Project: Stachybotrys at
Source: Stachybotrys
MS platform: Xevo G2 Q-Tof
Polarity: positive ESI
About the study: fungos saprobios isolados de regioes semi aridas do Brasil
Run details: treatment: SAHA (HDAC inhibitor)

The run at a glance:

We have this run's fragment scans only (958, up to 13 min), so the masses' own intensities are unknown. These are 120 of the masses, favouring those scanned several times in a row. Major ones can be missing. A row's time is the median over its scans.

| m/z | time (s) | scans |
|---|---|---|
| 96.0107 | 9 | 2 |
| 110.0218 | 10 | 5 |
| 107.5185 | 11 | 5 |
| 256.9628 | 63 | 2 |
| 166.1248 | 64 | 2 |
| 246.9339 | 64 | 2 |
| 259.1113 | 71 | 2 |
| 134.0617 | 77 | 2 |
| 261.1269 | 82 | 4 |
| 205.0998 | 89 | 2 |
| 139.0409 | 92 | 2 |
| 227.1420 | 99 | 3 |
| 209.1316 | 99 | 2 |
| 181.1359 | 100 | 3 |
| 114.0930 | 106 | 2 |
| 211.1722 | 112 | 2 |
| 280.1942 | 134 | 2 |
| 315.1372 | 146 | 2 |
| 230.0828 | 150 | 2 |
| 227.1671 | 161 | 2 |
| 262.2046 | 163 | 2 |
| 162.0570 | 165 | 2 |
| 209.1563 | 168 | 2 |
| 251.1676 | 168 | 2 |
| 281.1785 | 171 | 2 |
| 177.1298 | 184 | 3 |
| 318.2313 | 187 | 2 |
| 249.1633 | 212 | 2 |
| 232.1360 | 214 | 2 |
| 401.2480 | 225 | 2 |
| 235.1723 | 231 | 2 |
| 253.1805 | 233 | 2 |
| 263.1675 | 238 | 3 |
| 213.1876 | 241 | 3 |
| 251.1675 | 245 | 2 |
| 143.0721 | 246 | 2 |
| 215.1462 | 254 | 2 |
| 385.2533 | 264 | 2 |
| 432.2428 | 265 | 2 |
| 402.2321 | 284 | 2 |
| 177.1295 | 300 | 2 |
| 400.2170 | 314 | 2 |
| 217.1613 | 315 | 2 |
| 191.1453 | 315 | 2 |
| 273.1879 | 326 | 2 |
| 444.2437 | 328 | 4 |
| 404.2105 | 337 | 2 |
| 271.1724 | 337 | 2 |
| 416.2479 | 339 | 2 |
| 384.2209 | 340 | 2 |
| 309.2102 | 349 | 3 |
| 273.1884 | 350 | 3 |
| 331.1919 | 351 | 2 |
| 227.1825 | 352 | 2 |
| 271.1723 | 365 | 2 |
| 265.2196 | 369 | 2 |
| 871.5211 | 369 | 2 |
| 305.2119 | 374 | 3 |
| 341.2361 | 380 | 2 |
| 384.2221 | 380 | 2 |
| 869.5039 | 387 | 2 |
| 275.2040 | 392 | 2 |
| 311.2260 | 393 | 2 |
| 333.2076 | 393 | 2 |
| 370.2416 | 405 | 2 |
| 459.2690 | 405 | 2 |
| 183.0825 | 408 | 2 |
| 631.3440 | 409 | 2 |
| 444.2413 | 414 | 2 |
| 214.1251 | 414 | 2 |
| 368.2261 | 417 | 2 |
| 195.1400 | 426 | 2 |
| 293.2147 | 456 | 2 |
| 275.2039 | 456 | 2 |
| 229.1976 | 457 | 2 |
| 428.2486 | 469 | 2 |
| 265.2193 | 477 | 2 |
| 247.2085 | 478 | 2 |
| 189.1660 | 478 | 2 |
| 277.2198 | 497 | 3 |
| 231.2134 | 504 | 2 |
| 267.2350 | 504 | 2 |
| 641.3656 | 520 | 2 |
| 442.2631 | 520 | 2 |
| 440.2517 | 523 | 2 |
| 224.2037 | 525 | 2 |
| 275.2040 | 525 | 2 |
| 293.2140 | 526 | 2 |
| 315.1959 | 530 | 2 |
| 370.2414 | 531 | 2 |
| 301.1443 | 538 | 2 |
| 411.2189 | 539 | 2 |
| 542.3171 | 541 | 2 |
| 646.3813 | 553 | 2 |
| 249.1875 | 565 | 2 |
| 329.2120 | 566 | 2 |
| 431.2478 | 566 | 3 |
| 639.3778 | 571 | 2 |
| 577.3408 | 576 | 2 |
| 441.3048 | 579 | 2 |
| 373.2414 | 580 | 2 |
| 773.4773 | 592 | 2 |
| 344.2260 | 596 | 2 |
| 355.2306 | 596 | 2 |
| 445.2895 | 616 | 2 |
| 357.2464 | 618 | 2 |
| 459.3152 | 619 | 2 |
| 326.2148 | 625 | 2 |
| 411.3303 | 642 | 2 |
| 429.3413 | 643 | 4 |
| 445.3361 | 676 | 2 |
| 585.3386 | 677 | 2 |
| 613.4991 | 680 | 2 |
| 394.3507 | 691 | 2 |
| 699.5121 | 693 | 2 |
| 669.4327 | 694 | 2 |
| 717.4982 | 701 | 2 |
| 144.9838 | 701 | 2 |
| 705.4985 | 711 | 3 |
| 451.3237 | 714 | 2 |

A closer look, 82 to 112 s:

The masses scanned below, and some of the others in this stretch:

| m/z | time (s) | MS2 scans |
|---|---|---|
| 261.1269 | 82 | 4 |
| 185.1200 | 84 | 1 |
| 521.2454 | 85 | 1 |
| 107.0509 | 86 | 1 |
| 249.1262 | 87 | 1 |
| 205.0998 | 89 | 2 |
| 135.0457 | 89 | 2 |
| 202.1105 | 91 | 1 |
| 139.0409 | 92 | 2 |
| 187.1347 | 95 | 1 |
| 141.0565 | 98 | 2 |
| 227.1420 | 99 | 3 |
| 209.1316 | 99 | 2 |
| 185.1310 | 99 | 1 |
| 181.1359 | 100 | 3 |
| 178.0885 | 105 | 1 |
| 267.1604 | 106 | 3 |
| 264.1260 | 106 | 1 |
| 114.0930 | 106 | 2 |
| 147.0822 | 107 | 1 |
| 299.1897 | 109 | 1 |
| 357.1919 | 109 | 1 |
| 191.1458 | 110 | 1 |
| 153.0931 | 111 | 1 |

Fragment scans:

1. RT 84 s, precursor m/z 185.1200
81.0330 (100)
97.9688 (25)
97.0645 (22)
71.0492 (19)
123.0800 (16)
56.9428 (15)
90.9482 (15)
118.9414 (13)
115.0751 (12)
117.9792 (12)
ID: Tentative composition C10H17O3+.
Peak formulas, by exact mass: 123.0800 C8H11O+; 115.0751 C6H11O2+; 97.0645 C6H9O+; 81.0330 C5H5O+; 71.0492 C4H7O+

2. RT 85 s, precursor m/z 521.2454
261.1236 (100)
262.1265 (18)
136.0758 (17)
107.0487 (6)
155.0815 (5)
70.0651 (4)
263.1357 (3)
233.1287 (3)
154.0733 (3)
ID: Composition C28H33N4O6+; not identified further. Likely class: Carboxylic acids and derivatives.
Peak formulas, by exact mass: 261.1236 C14H17N2O3+; 155.0815 C7H11N2O2+; 136.0758 C8H10NO+; 107.0487 C7H7O+

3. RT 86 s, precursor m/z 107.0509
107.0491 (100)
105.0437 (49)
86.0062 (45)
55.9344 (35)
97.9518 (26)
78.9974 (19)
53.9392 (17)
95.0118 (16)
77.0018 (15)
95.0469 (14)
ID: Tentative composition C7H7O+. A better scan would help confirm this. Some main peaks are unassigned, so the spectrum may be mixed.

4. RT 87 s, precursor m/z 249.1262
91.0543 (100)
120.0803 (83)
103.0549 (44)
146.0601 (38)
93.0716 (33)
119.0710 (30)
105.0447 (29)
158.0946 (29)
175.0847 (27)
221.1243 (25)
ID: Ion C13H17N2O3+, likely [M+H]+ of C13H16N2O3; structure open.
Peak formulas, by exact mass: 146.0601 C9H8NO+; 120.0803 C8H10N+; 119.0710 C5H11O3+; 105.0447 C6H5N2+; 103.0549 C8H7+; 91.0543 C7H7+

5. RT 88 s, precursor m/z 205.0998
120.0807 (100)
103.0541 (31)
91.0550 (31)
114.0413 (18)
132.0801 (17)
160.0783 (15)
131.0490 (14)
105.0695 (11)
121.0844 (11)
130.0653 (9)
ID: Ion C11H13N2O2+, likely [M+H]+ of C11H12N2O2; structure open. Likely class: Carboxylic acids and derivatives.
Peak formulas, by exact mass: 132.0801 C9H10N+; 131.0490 C9H7O+; 130.0653 C9H8N+; 120.0807 C8H10N+; 105.0695 C8H9+; 103.0541 C8H7+; 91.0550 C7H7+

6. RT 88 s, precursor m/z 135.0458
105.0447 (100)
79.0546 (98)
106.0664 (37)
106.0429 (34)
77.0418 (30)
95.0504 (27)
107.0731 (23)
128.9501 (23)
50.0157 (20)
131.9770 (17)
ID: Tentative composition C8H7O2+. Some main peaks are unassigned, so the spectrum may be mixed.

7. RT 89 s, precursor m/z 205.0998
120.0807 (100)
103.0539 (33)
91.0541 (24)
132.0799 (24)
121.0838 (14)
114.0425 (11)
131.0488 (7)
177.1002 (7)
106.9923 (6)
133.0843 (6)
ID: Ion C11H13N2O2+, likely [M+H]+ of C11H12N2O2; structure open. Likely class: Carboxylic acids and derivatives.
Peak formulas, by exact mass: 132.0799 C9H10N+; 131.0488 C9H7O+; 120.0807 C8H10N+; 103.0539 C8H7+; 91.0541 C7H7+

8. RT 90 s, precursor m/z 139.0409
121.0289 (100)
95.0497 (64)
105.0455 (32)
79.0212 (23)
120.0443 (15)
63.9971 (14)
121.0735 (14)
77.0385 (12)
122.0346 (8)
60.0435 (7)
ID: Ion C7H7O3+, likely [M+H]+ of C7H6O3; structure open. Likely class: Benzene and substituted derivatives.
Peak formulas, by exact mass: 121.0289 C7H5O2+; 95.0497 C6H7O+; 77.0385 C6H5+
Possible structures for C7H6O3 [M+H]+ (probability): 4-Hydroxybenzoic acid, O=C(O)c1ccc(O)cc1 0.07; Salicylic acid, O=C(O)c1ccccc1O 0.04; not listed 0.89

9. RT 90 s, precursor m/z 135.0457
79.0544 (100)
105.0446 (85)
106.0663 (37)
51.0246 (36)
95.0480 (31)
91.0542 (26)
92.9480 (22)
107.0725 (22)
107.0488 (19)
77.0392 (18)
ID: Ion C8H7O2+, likely [M+H]+ of C8H6O2; structure open. Some main peaks are unassigned, so the spectrum may be mixed.

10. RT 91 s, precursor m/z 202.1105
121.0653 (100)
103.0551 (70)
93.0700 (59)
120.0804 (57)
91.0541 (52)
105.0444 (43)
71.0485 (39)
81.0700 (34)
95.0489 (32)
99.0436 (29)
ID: By mass alone: 93.0700 C7H9+, 81.0700 C6H9+. Tentative formulas, best first: C9H16NO4+ 0.22.

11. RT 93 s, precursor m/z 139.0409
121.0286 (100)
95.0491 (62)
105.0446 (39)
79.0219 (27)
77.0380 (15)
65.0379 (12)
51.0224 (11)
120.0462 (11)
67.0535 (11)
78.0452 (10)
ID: Ion C7H7O3+, likely [M+H]+ of C7H6O3; structure open.
Peak formulas, by exact mass: 121.0286 C7H5O2+; 95.0491 C6H7O+; 78.0452 C6H6+•; 77.0380 C6H5+; 67.0535 C5H7+; 65.0379 C5H5+; 51.0224 C4H3+
Possible structures for C7H6O3 [M+H]+ (probability): 4-Hydroxybenzoic acid, O=C(O)c1ccc(O)cc1 0.20; not listed 0.80

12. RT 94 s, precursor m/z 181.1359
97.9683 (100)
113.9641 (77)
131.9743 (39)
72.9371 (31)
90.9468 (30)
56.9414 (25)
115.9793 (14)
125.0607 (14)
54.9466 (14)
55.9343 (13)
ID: Tentative composition C10H17N2O+. A better scan would help confirm this. Some main peaks are unassigned, so the spectrum may be mixed.

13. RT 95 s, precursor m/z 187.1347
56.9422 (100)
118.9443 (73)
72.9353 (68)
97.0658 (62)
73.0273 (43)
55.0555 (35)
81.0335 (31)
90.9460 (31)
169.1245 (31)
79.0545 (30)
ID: No confident match or formula.

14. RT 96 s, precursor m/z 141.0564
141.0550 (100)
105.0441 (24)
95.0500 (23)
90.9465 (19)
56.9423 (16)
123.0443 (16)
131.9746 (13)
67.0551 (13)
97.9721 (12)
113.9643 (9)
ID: Tentative composition C7H9O3+.

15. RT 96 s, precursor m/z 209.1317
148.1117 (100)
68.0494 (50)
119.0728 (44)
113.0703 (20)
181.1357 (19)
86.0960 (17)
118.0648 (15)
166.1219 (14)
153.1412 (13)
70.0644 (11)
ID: Tentative composition C11H17N2O2+. A better scan would help confirm this.
Peak formulas, by exact mass: 166.1219 C10H16NO+; 148.1117 C10H14N+; 119.0728 C8H9N+•; 118.0648 C8H8N+; 113.0703 C5H9N2O+; 86.0960 C5H12N+; 70.0644 C4H8N+; 68.0494 C4H6N+

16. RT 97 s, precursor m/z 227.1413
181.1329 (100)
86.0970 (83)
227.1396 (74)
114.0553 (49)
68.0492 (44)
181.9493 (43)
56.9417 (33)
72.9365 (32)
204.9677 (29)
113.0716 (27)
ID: Ion C11H19N2O3+, likely [M+H]+ of C11H18N2O3; structure open.

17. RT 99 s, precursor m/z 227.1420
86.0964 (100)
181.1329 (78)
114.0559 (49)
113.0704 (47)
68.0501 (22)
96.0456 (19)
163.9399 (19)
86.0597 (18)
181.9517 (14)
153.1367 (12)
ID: Ion C11H19N2O3+, likely [M+H]+ of C11H18N2O3; structure open. A better scan would help confirm this.
Peak formulas, by exact mass: 181.1329 C10H17N2O+; 113.0704 C5H9N2O+; 86.0964 C5H12N+; 86.0597 C4H8NO+; 68.0501 C4H6N+

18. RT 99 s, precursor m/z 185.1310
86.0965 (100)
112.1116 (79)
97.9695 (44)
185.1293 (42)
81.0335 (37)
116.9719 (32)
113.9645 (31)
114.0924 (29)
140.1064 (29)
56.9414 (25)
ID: Ion C9H17N2O2+, likely [M+H]+ of C9H16N2O2; structure open.

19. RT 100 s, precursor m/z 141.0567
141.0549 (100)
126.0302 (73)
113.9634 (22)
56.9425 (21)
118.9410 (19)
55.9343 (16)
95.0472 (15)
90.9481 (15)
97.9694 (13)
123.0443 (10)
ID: [M+H]+ of C7H8O3; best candidate, uncertain: Ethyl maltol, CCc1occc(=O)c1O.

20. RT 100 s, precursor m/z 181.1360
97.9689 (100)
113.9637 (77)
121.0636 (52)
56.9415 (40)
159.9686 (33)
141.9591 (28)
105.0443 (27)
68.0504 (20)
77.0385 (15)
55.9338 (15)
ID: Ion C10H17N2O+, likely [M+H]+ of C10H16N2O; structure open. Some main peaks are unassigned, so the spectrum may be mixed.

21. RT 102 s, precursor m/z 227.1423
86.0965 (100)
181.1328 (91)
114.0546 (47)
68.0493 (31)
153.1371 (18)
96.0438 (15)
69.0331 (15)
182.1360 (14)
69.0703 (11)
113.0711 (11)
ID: Ion C11H19N2O3+, likely [M+H]+ of C11H18N2O3; structure open. Likely class: Carboxylic acids and derivatives.
Peak formulas, by exact mass: 181.1328 C10H17N2O+; 114.0546 C5H8NO2+; 113.0711 C5H9N2O+; 96.0438 C5H6NO+; 86.0965 C5H12N+; 69.0703 C5H9+; 69.0331 C4H5O+; 68.0493 C4H6N+
Possible structures for C11H18N2O3 [M+H]+ (probability): CC(C)CC1NC(=O)C2C(O)CCN2C1=O 0.06; CCC(C)C1NC(=O)C2C(O)CCN2C1=O 0.06; CC(C)CC1N=C(O)C2CCC(O)N2C1=O 0.05; Staphyloamide A, CCC(C)C1NC(=O)C2(O)CCCN2C1=O 0.04; not listed 0.79

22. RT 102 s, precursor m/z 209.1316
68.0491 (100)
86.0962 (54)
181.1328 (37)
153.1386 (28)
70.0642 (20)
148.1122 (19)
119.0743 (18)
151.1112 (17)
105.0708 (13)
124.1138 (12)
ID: Comes out with scan 16, and the two masses fit one molecule, C11H18N2O3, as [M+H]+ there and [M+H-H2O]+ here. The ion is then C11H17N2O2+.
Peak formulas, by exact mass: 181.1328 C10H17N2O+; 153.1386 C9H17N2+; 151.1112 C10H15O+; 148.1122 C10H14N+; 105.0708 C8H9+; 86.0962 C5H12N+; 70.0642 C4H8N+; 68.0491 C4H6N+

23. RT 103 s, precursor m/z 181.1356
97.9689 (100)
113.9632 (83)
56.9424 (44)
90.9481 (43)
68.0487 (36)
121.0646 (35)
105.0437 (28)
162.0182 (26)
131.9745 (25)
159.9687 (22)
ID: Tentative composition C10H17N2O+. Some main peaks are unassigned, so the spectrum may be mixed.

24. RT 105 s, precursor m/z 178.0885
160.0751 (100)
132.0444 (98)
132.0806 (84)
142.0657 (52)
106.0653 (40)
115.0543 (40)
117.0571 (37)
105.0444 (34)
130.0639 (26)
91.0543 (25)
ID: Ion C10H12NO2+, likely [M+H]+ of C10H11NO2; structure open.
Peak formulas, by exact mass: 160.0751 C10H10NO+; 142.0657 C10H8N+; 132.0806 C9H10N+; 132.0444 C8H6NO+; 130.0639 C9H8N+; 117.0571 C8H7N+•; 115.0543 C9H7+; 106.0653 C7H8N+; 91.0543 C7H7+
Possible structures for C10H11NO2 [M+H]+ (probability): 3-hydroxy-1,3,4,5-tetrahydro-1-benzazepin-2-one, O=C1Nc2ccccc2CCC1O 0.14; 3-(2-hydroxyethyl)-1,3-dihydroindol-2-one, O=C1Nc2ccccc2C1CCO 0.04; not listed 0.82

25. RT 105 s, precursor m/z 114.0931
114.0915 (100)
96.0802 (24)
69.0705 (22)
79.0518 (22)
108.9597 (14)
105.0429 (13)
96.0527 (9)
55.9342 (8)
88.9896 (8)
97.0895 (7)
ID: Ion C6H12NO+, likely [M+H]+ of C6H11NO; structure open.

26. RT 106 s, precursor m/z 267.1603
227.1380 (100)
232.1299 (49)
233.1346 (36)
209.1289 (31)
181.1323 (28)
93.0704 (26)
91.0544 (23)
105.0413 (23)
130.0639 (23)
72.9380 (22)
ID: By mass alone: 93.0704 C7H9+, 91.0544 C7H7+. Often a marker: 91.0544 (benzyl or tropylium); isomers are possible.

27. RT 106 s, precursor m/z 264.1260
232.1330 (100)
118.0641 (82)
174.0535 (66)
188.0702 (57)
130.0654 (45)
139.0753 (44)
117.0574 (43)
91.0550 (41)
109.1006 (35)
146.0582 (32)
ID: Ion C14H18NO4+, likely [M+H]+ of C14H17NO4; structure open.
Peak formulas, by exact mass: 188.0702 C11H10NO2+; 174.0535 C10H8NO2+; 139.0753 C8H11O2+; 130.0654 C9H8N+; 118.0641 C8H8N+; 117.0574 C8H7N+•; 109.1006 C8H13+; 91.0550 C7H7+

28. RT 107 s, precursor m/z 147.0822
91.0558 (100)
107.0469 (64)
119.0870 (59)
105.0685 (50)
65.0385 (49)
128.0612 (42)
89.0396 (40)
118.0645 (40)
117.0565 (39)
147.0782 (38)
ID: Ion C10H11O+, likely [M+H]+ of C10H10O; structure open.

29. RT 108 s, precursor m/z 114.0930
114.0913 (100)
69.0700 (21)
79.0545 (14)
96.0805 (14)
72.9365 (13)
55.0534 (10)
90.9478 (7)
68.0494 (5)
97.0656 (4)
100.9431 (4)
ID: [M+H]+ of C6H11NO; best candidate, uncertain: Caprolactam, OC1=NCCCCC1.
Peak formulas, by exact mass: 114.0913 precursor; 97.0656 C6H9O+; 96.0805 C6H10N+; 79.0545 C6H7+; 69.0700 C5H9+; 68.0494 C4H6N+; 55.0534 C4H7+
Possible structures (probability): Caprolactam, OC1=NCCCCC1 as [M+H]+ 0.52; Aminocaproic acid, NCCCCCC(=O)O as [M+H-H2O]+ 0.06; not listed 0.42

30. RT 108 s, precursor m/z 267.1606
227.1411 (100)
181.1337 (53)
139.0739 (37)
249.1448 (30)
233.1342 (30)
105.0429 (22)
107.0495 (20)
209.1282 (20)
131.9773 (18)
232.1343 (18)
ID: By mass alone: 107.0495 C7H7O+.

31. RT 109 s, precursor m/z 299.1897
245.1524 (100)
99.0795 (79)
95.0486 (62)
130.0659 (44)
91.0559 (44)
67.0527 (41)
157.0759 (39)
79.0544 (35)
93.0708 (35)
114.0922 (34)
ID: By mass alone: 114.0922 C6H12NO+, 93.0708 C7H9+, 79.0544 C6H7+. Tentative formulas, best first: C17H23N4O+ 0.29.

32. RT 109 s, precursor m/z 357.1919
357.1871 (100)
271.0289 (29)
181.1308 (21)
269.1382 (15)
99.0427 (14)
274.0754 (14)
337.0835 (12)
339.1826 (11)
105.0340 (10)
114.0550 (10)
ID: By mass alone: 114.0550 C5H8NO2+.

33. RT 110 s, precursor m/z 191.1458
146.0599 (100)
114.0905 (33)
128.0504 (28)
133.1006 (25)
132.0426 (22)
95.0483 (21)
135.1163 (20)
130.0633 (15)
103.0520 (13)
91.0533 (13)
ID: Tentative composition C13H19O+. This spectrum alone may not be enough to confirm it. Some main peaks are unassigned, so the spectrum may be mixed.

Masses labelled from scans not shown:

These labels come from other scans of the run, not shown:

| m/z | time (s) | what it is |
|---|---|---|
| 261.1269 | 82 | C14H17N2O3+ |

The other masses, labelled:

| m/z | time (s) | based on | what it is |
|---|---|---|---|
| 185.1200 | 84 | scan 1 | tentatively C10H17O3+ |
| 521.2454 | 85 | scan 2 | C28H33N4O6+ |
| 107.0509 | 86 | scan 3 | tentatively C7H7O+ (the spectrum may be mixed) |
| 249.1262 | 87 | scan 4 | probably C13H16N2O3 [M+H]+ |
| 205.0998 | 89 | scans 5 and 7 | probably C11H12N2O2 [M+H]+ |
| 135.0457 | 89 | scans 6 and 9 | probably C8H6O2 [M+H]+ (the spectrum may be mixed) |
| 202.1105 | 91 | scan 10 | not assigned |
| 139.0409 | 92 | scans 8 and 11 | probably C7H6O3 [M+H]+ |
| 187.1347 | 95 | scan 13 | not assigned |
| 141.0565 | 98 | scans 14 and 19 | tentatively Ethyl maltol, C7H8O3 [M+H]+ |
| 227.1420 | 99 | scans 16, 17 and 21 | probably C11H18N2O3 [M+H]+ |
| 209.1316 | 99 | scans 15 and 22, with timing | probably [M+H-H2O]+ of the molecule that gives 227.1420 (C11H18N2O3) |
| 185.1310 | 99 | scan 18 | probably C9H16N2O2 [M+H]+ |
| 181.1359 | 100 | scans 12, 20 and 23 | probably C10H16N2O [M+H]+ (the spectrum may be mixed) |
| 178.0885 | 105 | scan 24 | probably C10H11NO2 [M+H]+ |
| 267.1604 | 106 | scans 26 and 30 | not assigned |
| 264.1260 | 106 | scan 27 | probably C14H17NO4 [M+H]+ |
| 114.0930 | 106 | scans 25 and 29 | tentatively Caprolactam, C6H11NO [M+H]+, usually a lab contaminant |
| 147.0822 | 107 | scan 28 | probably C10H10O [M+H]+ |
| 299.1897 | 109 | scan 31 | not assigned |
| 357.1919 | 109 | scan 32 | not assigned |
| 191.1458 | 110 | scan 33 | tentatively C13H19O+ (the spectrum may be mixed) |
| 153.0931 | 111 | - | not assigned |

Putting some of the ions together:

- At 99 s, 2 masses probably come from one molecule, C11H18N2O3: 227.1420 [M+H]+ and 209.1316 [M+H-H2O]+.